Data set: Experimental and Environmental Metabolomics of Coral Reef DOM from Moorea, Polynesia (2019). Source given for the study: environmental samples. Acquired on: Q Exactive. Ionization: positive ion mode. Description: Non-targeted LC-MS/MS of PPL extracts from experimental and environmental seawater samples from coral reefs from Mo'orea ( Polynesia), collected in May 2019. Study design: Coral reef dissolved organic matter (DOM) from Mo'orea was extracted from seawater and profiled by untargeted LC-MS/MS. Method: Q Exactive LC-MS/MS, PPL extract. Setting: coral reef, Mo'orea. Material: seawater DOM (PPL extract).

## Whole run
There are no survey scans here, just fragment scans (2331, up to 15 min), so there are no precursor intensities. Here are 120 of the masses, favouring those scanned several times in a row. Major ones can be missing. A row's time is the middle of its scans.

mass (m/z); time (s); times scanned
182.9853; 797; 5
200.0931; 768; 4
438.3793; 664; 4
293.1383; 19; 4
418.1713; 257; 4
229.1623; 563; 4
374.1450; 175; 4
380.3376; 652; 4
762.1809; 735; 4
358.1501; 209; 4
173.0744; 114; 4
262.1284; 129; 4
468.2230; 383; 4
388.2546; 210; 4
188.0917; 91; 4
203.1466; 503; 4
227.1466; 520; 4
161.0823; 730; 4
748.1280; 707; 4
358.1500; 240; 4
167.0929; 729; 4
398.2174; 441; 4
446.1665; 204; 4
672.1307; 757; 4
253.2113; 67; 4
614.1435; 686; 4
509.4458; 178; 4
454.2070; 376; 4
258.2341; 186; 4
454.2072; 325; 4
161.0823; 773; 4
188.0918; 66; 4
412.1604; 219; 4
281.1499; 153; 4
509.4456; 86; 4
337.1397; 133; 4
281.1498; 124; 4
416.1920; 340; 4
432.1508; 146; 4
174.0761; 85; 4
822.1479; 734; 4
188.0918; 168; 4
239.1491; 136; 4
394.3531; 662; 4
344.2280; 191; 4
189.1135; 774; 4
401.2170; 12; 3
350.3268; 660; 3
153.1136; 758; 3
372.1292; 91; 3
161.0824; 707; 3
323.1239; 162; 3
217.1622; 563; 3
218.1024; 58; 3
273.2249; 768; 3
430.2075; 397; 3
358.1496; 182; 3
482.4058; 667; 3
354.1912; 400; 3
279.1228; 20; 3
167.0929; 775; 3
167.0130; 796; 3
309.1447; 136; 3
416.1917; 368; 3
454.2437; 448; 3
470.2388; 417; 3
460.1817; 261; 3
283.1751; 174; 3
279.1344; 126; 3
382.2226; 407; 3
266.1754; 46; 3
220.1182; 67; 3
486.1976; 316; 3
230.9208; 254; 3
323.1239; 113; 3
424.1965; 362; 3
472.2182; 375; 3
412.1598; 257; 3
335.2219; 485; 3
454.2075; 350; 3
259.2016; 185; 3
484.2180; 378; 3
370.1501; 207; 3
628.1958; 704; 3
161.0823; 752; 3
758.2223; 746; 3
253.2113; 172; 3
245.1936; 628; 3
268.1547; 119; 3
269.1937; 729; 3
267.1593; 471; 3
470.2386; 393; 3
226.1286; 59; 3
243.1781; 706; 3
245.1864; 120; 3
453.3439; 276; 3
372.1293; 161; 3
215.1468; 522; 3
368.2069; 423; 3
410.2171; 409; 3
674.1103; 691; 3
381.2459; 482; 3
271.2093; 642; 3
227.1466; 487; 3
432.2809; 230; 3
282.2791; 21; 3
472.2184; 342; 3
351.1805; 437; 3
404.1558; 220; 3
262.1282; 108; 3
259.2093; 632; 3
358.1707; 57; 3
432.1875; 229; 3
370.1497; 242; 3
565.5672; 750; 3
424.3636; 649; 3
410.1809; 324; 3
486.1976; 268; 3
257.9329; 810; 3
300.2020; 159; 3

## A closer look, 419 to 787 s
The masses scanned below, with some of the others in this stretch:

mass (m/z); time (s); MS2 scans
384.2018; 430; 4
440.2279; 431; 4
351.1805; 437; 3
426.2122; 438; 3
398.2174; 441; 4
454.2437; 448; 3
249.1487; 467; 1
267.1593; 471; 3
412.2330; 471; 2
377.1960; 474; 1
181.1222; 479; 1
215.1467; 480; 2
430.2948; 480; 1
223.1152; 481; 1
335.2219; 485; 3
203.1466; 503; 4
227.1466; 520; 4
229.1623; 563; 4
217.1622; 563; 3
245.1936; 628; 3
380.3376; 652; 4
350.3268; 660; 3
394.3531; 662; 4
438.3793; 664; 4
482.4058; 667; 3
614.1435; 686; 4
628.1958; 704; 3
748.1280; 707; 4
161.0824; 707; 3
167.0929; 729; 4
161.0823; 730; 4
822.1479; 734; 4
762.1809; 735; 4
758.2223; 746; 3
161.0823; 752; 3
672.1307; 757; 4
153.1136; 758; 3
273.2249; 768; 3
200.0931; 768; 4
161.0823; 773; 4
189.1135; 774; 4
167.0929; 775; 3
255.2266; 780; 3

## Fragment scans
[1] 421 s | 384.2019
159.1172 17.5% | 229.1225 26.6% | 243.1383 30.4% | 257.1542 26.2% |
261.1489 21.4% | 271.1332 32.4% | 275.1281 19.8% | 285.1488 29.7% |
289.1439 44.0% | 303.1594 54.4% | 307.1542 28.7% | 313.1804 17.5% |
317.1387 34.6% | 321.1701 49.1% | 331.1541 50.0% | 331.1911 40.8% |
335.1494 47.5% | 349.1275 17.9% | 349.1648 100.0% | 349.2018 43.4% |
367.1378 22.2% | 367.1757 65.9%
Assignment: Likely formula C19H26O7 ([M+NH4]+, ion C19H30NO7+). (p = 0.97).
Peak assignments: 159.1172: C12H15+; 243.1383: C16H19O2+; 257.1542: C17H21O2+; 261.1489: C16H21O3+ loss of C3H9NO4; 271.1332: C17H19O3+; 275.1281: C16H19O4+; 285.1488: C18H21O3+; 289.1439: C17H21O4+; 303.1594: C18H23O4+; 307.1542: C17H23O5+ loss of C2H7NO2; 317.1387: C18H21O5+; 321.1701: C18H25O5+ loss of CH5NO2; 331.1541: C19H23O5+ loss of 2 H2O + NH3; 335.1494: C18H23O6+; 349.1648: C19H25O6+ loss of H2O + NH3; 367.1757: C19H27O7+ loss of NH3

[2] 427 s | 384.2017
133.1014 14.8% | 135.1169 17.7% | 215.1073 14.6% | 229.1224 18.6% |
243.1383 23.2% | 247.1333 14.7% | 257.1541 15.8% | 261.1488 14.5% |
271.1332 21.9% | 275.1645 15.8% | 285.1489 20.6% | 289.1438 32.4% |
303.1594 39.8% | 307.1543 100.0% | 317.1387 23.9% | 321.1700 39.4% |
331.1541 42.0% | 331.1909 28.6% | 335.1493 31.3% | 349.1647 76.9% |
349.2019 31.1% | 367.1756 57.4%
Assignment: Likely formula C19H26O7 ([M+NH4]+, ion C19H30NO7+). (p = 0.96).
Peak assignments: 133.1014: C10H13+; 135.1169: C10H15+; 243.1383: C16H19O2+; 247.1333: C15H19O3+ loss of C4H11NO4; 257.1541: C17H21O2+; 261.1488: C16H21O3+ loss of C3H9NO4; 271.1332: C17H19O3+; 275.1645: C17H23O3+ loss of C2H7NO4; 285.1489: C18H21O3+; 289.1438: C17H21O4+; 303.1594: C18H23O4+; 307.1543: C17H23O5+ loss of C2H7NO2; 317.1387: C18H21O5+; 321.1700: C18H25O5+ loss of CH5NO2; 331.1541: C19H23O5+ loss of 2 H2O + NH3; 335.1493: C18H23O6+; 349.1647: C19H25O6+ loss of H2O + NH3; 367.1756: C19H27O7+ loss of NH3

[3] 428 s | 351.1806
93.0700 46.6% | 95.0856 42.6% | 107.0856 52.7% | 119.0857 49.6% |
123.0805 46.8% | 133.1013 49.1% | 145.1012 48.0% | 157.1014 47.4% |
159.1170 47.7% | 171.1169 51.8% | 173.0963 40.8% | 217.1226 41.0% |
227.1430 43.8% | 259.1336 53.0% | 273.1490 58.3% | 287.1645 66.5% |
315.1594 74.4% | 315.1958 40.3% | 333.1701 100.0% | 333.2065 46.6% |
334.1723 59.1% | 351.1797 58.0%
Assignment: Composition C19H27O6+; not identified further. (p = 1.00).
Peak assignments: 93.0700: C7H9+; 95.0856: C7H11+; 107.0856: C8H11+; 119.0857: C9H11+; 123.0805: C8H11O+; 133.1013: C10H13+; 145.1012: C11H13+; 157.1014: C12H13+ loss of C7H14O6; 159.1170: C12H15+ loss of C7H12O6; 171.1169: C13H15+ loss of C6H12O6; 173.0963: C12H13O+ loss of C7H14O5; 217.1226: C14H17O2+ loss of C5H10O4; 227.1430: C16H19O+ loss of C3H8O5; 259.1336: C16H19O3+ loss of C3H8O3; 273.1490: C17H21O3+ loss of C2H6O3; 287.1645: C18H23O3+ loss of CH2O2 + H2O; 315.1594: C19H23O4+ loss of 2 H2O; 333.1701: C19H25O5+ loss of H2O; 351.1797: C19H27O6+ (precursor)

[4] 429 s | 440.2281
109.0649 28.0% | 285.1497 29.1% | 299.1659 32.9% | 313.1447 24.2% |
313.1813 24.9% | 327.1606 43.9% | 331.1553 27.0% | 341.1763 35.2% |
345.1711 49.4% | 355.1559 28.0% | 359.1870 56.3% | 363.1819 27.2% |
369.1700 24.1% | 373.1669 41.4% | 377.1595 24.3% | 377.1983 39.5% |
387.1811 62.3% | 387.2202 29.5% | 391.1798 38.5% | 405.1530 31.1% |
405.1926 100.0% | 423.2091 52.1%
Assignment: Likely formula C22H30O8 ([M+NH4]+, ion C22H34NO8+). (p = 0.97).
Peak assignments: 109.0649: C7H9O+; 313.1447: C19H21O4+; 327.1606: C20H23O4+; 331.1553: C19H23O5+; 345.1711: C20H25O5+; 369.1700: C22H25O5+; 377.1595: C20H25O7+; 387.1811: C22H27O6+ loss of 2 H2O + NH3; 405.1926: C22H29O7+ loss of H2O + NH3

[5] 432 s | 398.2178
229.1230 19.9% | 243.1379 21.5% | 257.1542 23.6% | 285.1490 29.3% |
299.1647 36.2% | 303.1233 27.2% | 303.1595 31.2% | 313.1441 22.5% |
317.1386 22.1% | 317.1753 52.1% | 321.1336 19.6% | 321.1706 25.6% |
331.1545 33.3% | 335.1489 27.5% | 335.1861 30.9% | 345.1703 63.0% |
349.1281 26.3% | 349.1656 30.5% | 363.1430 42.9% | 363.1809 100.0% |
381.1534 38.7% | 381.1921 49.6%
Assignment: Likely formula C20H28O7 ([M+NH4]+, ion C20H32NO7+). (p = 0.98).
Peak assignments: 257.1542: C17H21O2+; 285.1490: C18H21O3+; 299.1647: C19H23O3+; 303.1233: C17H19O5+; 303.1595: C18H23O4+; 313.1441: C19H21O4+; 317.1386: C18H21O5+; 317.1753: C19H25O4+; 321.1336: C17H21O6+; 321.1706: C18H25O5+ loss of C2H7NO2; 331.1545: C19H23O5+; 335.1489: C18H23O6+; 335.1861: C19H27O5+ loss of CH5NO2; 345.1703: C20H25O5+ loss of 2 H2O + NH3; 349.1656: C19H25O6+; 363.1809: C20H27O6+ loss of H2O + NH3; 381.1921: C20H29O7+ loss of NH3

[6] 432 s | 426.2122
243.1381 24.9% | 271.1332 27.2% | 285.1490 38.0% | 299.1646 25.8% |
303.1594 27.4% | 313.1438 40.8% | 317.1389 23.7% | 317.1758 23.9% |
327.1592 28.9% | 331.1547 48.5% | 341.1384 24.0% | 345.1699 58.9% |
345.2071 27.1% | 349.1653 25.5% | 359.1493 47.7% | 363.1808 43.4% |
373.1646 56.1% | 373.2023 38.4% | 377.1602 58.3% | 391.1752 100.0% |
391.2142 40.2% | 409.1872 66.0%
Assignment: Likely formula C21H28O8 ([M+NH4]+, ion C21H32NO8+). (p = 0.98).
Peak assignments: 243.1381: C16H19O2+ loss of C5H13NO6; 285.1490: C18H21O3+; 299.1646: C19H23O3+; 303.1594: C18H23O4+ loss of C3H9NO4; 313.1438: C19H21O4+; 317.1389: C18H21O5+; 317.1758: C19H25O4+ loss of C2H7NO4; 327.1592: C20H23O4+; 331.1547: C19H23O5+; 341.1384: C20H21O5+; 345.1699: C20H25O5+; 349.1653: C19H25O6+ loss of C2H7NO2; 359.1493: C20H23O6+; 363.1808: C20H27O6+ loss of CH5NO2; 373.1646: C21H25O6+ loss of 2 H2O + NH3; 377.1602: C20H25O7+; 391.1752: C21H27O7+ loss of H2O + NH3; 409.1872: C21H29O8+ loss of NH3

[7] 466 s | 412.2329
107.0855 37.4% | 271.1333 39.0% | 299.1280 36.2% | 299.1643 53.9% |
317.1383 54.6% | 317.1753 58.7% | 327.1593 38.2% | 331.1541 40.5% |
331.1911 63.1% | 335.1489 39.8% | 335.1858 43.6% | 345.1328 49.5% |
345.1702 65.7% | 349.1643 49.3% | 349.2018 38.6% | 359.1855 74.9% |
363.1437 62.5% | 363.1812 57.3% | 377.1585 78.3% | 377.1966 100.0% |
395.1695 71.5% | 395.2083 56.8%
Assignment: Likely formula C21H30O7 ([M+NH4]+, ion C21H34NO7+). (p = 0.95).
Peak assignments: 107.0855: C8H11+; 299.1280: C18H19O4+; 299.1643: C19H23O3+; 317.1383: C18H21O5+; 317.1753: C19H25O4+; 327.1593: C20H23O4+; 331.1541: C19H23O5+; 331.1911: C20H27O4+; 335.1489: C18H23O6+; 335.1858: C19H27O5+ loss of C2H7NO2; 345.1702: C20H25O5+; 349.1643: C19H25O6+; 349.2018: C20H29O5+ loss of CH5NO2; 359.1855: C21H27O5+ loss of 2 H2O + NH3; 363.1812: C20H27O6+; 377.1966: C21H29O6+ loss of H2O + NH3

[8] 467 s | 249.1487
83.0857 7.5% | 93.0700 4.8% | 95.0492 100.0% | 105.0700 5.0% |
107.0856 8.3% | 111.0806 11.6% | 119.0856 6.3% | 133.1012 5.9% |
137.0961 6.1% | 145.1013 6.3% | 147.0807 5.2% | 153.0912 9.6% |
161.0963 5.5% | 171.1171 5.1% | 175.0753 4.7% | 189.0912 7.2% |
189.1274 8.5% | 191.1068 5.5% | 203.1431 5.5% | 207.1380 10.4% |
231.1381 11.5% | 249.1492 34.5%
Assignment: Composition C15H21O3+; not identified further. (p = 1.00).
Peak assignments: 83.0857: C6H11+ loss of C9H10O3; 93.0700: C7H9+ loss of C8H12O3; 95.0492: C6H7O+ loss of C9H14O2; 105.0700: C8H9+ loss of C7H12O3; 107.0856: C8H11+ loss of C7H10O3; 111.0806: C7H11O+ loss of C8H10O2; 119.0856: C9H11+ loss of C6H10O3; 133.1012: C10H13+ loss of C5H8O3; 137.0961: C9H13O+ loss of C6H8O2; 145.1013: C11H13+ loss of C4H8O3; 147.0807: C10H11O+ loss of C5H10O2; 153.0912: C9H13O2+ loss of C6H8O; 161.0963: C11H13O+ loss of C4H8O2; 171.1171: C13H15+ loss of C2H6O3; 175.0753: C11H11O2+ loss of C4H10O; 189.0912: C12H13O2+ loss of C3H8O; 189.1274: C13H17O+ loss of C2H4O2; 191.1068: C12H15O2+ loss of C3H6O; 203.1431: C14H19O+ loss of CH2O2; 207.1380: C13H19O2+ loss of C2H2O; 231.1381: C15H19O2+ loss of H2O; 249.1492: C15H21O3+ (precursor)

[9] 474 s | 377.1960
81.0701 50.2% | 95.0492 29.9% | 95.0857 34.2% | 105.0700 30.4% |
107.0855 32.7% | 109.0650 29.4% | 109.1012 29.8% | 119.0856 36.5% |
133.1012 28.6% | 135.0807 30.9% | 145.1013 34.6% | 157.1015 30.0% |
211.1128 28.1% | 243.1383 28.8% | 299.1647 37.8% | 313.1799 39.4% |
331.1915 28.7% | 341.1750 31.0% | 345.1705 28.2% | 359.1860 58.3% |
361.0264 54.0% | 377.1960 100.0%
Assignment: Appears at about the same time as scan 7, and the two masses fit one molecule, C21H30O7, as [M+NH4]+ there and [M+H-H2O]+ here. So this ion is probably C21H29O6+.
Peak assignments: 81.0701: C6H9+; 95.0492: C6H7O+; 95.0857: C7H11+; 105.0700: C8H9+; 107.0855: C8H11+; 109.0650: C7H9O+; 109.1012: C8H13+; 119.0856: C9H11+; 133.1012: C10H13+; 135.0807: C9H11O+; 145.1013: C11H13+; 157.1015: C12H13+; 211.1128: C15H15O+ loss of C6H14O5; 243.1383: C16H19O2+ loss of C5H10O4; 299.1647: C19H23O3+ loss of C2H6O3; 313.1799: C20H25O3+ loss of CH2O2 + H2O; 331.1915: C20H27O4+ loss of CH2O2; 341.1750: C21H25O4+ loss of 2 H2O; 345.1705: C20H25O5+ loss of CH4O; 359.1860: C21H27O5+ loss of H2O; 377.1960: C21H29O6+ (precursor)

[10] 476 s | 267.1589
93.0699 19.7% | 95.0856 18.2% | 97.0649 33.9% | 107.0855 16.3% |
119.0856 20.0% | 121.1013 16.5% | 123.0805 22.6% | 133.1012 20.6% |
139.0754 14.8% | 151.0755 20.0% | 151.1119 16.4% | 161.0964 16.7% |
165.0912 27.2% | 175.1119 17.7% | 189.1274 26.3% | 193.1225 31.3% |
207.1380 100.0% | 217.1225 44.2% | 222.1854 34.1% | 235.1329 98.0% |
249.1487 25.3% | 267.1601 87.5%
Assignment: Composition C15H23O4+; not identified further. (p = 1.00).
Peak assignments: 93.0699: C7H9+ loss of C8H14O4; 95.0856: C7H11+ loss of C8H12O4; 97.0649: C6H9O+ loss of C9H14O3; 107.0855: C8H11+ loss of C7H12O4; 119.0856: C9H11+ loss of C6H12O4; 121.1013: C9H13+ loss of C6H10O4; 123.0805: C8H11O+ loss of C7H12O3; 133.1012: C10H13+ loss of C5H10O4; 139.0754: C8H11O2+ loss of C7H12O2; 151.0755: C9H11O2+ loss of C6H12O2; 151.1119: C10H15O+ loss of C5H8O3; 161.0964: C11H13O+ loss of C4H10O3; 165.0912: C10H13O2+ loss of C5H10O2; 175.1119: C12H15O+ loss of C3H8O3; 189.1274: C13H17O+ loss of C2H6O3; 193.1225: C12H17O2+ loss of C3H6O2; 207.1380: C13H19O2+ loss of C2H4O2; 217.1225: C14H17O2+; 235.1329: C14H19O3+ loss of CH4O; 249.1487: C15H21O3+ loss of H2O; 267.1601: C15H23O4+ (precursor)

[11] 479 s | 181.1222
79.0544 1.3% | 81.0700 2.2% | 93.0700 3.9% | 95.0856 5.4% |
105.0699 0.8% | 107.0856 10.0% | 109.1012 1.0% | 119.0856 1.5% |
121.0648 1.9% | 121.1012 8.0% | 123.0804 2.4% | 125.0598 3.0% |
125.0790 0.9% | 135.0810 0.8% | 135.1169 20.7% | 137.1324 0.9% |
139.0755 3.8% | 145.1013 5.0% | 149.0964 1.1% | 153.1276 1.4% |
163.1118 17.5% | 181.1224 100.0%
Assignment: [M+H]+ of Dihydroactinidiolide (C11H16O2); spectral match. CC1(C)CCCC2(C)OC(=O)C=C12.
Peak assignments: 79.0544: C6H7+ loss of C5H10O2; 81.0700: C6H9+ loss of C5H8O2; 93.0700: C7H9+ loss of C4H8O2; 95.0856: C7H11+ loss of C4H6O2; 105.0699: C8H9+ loss of C3H8O2; 107.0856: C8H11+ loss of C3H6O2; 109.1012: C8H13+ loss of C3H4O2; 119.0856: C9H11+ loss of C2H6O2; 121.0648: C8H9O+ loss of C3H8O; 121.1012: C9H13+ loss of C2H4O2; 123.0804: C8H11O+ loss of C3H6O; 125.0598: C7H9O2+ loss of C4H8; 135.1169: C10H15+ loss of CH2O2; 137.1324: C10H17+ loss of CO2; 139.0755: C8H11O2+ loss of C3H6; 145.1013: C11H13+ loss of 2 H2O; 153.1276: C10H17O+ loss of CO; 163.1118: C11H15O+ loss of H2O; 181.1224: C11H17O2+ (precursor)

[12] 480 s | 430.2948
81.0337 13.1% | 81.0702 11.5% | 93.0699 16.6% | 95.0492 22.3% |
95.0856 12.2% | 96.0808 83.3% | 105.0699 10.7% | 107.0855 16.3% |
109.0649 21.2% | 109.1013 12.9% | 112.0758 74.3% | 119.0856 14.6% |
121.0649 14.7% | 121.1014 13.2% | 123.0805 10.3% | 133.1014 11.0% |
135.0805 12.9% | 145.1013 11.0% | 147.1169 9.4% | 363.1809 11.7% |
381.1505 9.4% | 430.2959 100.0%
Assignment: Composition C26H40NO4+; not identified further. (p = 0.98).
Peak assignments: 81.0337: C5H5O+; 81.0702: C6H9+; 93.0699: C7H9+; 95.0492: C6H7O+; 95.0856: C7H11+; 96.0808: C6H10N+; 105.0699: C8H9+; 107.0855: C8H11+; 109.0649: C7H9O+; 109.1013: C8H13+; 112.0758: C6H10NO+; 119.0856: C9H11+; 121.0649: C8H9O+; 121.1014: C9H13+; 123.0805: C8H11O+; 133.1014: C10H13+; 135.0805: C9H11O+; 145.1013: C11H13+; 147.1169: C11H15+; 430.2959: C26H40NO4+ (precursor)

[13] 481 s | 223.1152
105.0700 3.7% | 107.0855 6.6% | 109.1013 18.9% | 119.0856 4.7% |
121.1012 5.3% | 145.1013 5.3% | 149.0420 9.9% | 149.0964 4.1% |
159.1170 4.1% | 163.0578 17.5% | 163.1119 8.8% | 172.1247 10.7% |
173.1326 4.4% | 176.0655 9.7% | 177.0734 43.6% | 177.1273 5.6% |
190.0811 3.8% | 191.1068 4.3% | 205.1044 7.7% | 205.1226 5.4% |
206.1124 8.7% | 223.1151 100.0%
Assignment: Composition C13H19OS+; not identified further. (p = 0.92).
Peak assignments: 105.0700: C8H9+ loss of C5H10OS; 107.0855: C8H11+ loss of C5H8OS; 109.1013: C8H13+ loss of C5H6OS; 119.0856: C9H11+ loss of C4H8OS; 121.1012: C9H13+ loss of C4H6OS; 145.1013: C11H13+ loss of C2H6OS; 149.0420: C9H9S+ loss of C4H10O; 149.0964: C10H13O+ loss of C3H6S; 159.1170: C12H15+ loss of CH4OS; 163.0578: C10H11S+ loss of C3H8O; 163.1119: C11H15O+ loss of C2H4S; 172.1247: C13H16+•; 173.1326: C13H17+ loss of H2OS; 176.0655: C11H12S+•; 177.0734: C11H13S+ loss of C2H6O; 177.1273: C12H17O+ loss of CH2S; 205.1044: C13H17S+ loss of H2O; 206.1124: C13H18S+•; 223.1151: C13H19OS+ (precursor)

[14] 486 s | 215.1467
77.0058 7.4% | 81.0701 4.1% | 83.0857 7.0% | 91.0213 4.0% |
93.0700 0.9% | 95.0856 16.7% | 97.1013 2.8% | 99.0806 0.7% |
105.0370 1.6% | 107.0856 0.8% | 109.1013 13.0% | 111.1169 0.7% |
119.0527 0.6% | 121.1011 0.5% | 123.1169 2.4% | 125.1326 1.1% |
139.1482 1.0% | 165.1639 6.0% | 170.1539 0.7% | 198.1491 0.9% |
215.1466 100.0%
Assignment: Likely formula C12H22OS ([M+H]+, ion C12H23OS+). (p = 0.92).
Peak assignments: 77.0058: C2H5OS+ loss of C10H18; 81.0701: C6H9+ loss of C6H14OS; 83.0857: C6H11+ loss of C6H12OS; 91.0213: C3H7OS+ loss of C9H16; 93.0700: C7H9+; 95.0856: C7H11+ loss of C5H12OS; 97.1013: C7H13+ loss of C5H10OS; 99.0806: C6H11O+ loss of C6H12S; 105.0370: C4H9OS+ loss of C8H14; 107.0856: C8H11+; 109.1013: C8H13+ loss of C4H10OS; 111.1169: C8H15+ loss of C4H8OS; 123.1169: C9H15+ loss of C3H8OS; 125.1326: C9H17+ loss of C3H6OS; 139.1482: C10H19+ loss of C2H4OS; 165.1639: C12H21+ loss of H2OS; 215.1466: C12H23OS+ (precursor)

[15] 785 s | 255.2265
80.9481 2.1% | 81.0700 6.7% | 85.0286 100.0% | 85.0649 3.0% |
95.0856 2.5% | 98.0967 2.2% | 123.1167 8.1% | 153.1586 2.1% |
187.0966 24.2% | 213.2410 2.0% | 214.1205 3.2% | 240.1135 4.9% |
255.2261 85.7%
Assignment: No formula scored well. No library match.

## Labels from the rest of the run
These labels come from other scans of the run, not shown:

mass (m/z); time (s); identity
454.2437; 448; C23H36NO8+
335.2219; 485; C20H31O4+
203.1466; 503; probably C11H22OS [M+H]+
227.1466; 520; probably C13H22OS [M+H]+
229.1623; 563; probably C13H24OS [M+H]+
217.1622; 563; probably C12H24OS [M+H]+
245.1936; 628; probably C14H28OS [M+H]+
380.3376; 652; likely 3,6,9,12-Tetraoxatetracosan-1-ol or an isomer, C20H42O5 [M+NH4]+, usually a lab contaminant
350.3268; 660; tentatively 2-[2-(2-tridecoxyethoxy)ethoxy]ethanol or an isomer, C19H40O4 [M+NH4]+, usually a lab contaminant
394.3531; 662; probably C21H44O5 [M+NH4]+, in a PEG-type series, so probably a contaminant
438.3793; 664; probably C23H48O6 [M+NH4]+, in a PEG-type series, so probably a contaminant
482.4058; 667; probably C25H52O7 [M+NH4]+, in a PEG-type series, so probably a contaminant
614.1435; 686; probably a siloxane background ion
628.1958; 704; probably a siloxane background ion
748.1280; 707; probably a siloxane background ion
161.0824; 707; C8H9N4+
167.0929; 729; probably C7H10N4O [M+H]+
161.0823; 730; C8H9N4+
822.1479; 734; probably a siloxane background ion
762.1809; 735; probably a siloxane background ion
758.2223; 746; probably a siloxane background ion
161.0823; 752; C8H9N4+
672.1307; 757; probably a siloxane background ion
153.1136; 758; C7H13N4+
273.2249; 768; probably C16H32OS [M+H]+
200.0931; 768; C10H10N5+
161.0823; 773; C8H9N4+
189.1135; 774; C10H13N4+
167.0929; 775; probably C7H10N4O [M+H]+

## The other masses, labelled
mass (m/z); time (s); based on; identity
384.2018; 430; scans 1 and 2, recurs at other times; probably C19H26O7 [M+NH4]+ (perhaps background, or a peak's tail)
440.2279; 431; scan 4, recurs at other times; probably C22H30O8 [M+NH4]+ (perhaps background, or a peak's tail)
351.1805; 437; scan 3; C19H27O6+
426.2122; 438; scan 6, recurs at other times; probably C21H28O8 [M+NH4]+ (perhaps background, or a peak's tail)
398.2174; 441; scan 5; probably C20H28O7 [M+NH4]+
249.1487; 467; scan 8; C15H21O3+
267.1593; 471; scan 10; C15H23O4+
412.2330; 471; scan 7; probably C21H30O7 [M+NH4]+
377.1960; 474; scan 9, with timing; probably [M+H-H2O]+ of the molecule that gives 412.2330 (C21H30O7)
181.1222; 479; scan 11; putatively Dihydroactinidiolide, C11H16O2 [M+H]+
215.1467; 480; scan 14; probably C12H22OS [M+H]+
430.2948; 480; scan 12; C26H40NO4+
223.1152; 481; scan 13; C13H19OS+
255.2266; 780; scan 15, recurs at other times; no label (perhaps background, or a peak's tail)

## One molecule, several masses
- At 471 s, 2 masses probably come from one molecule, C21H30O7: 412.2330 [M+NH4]+ and 377.1960 [M+H-H2O]+.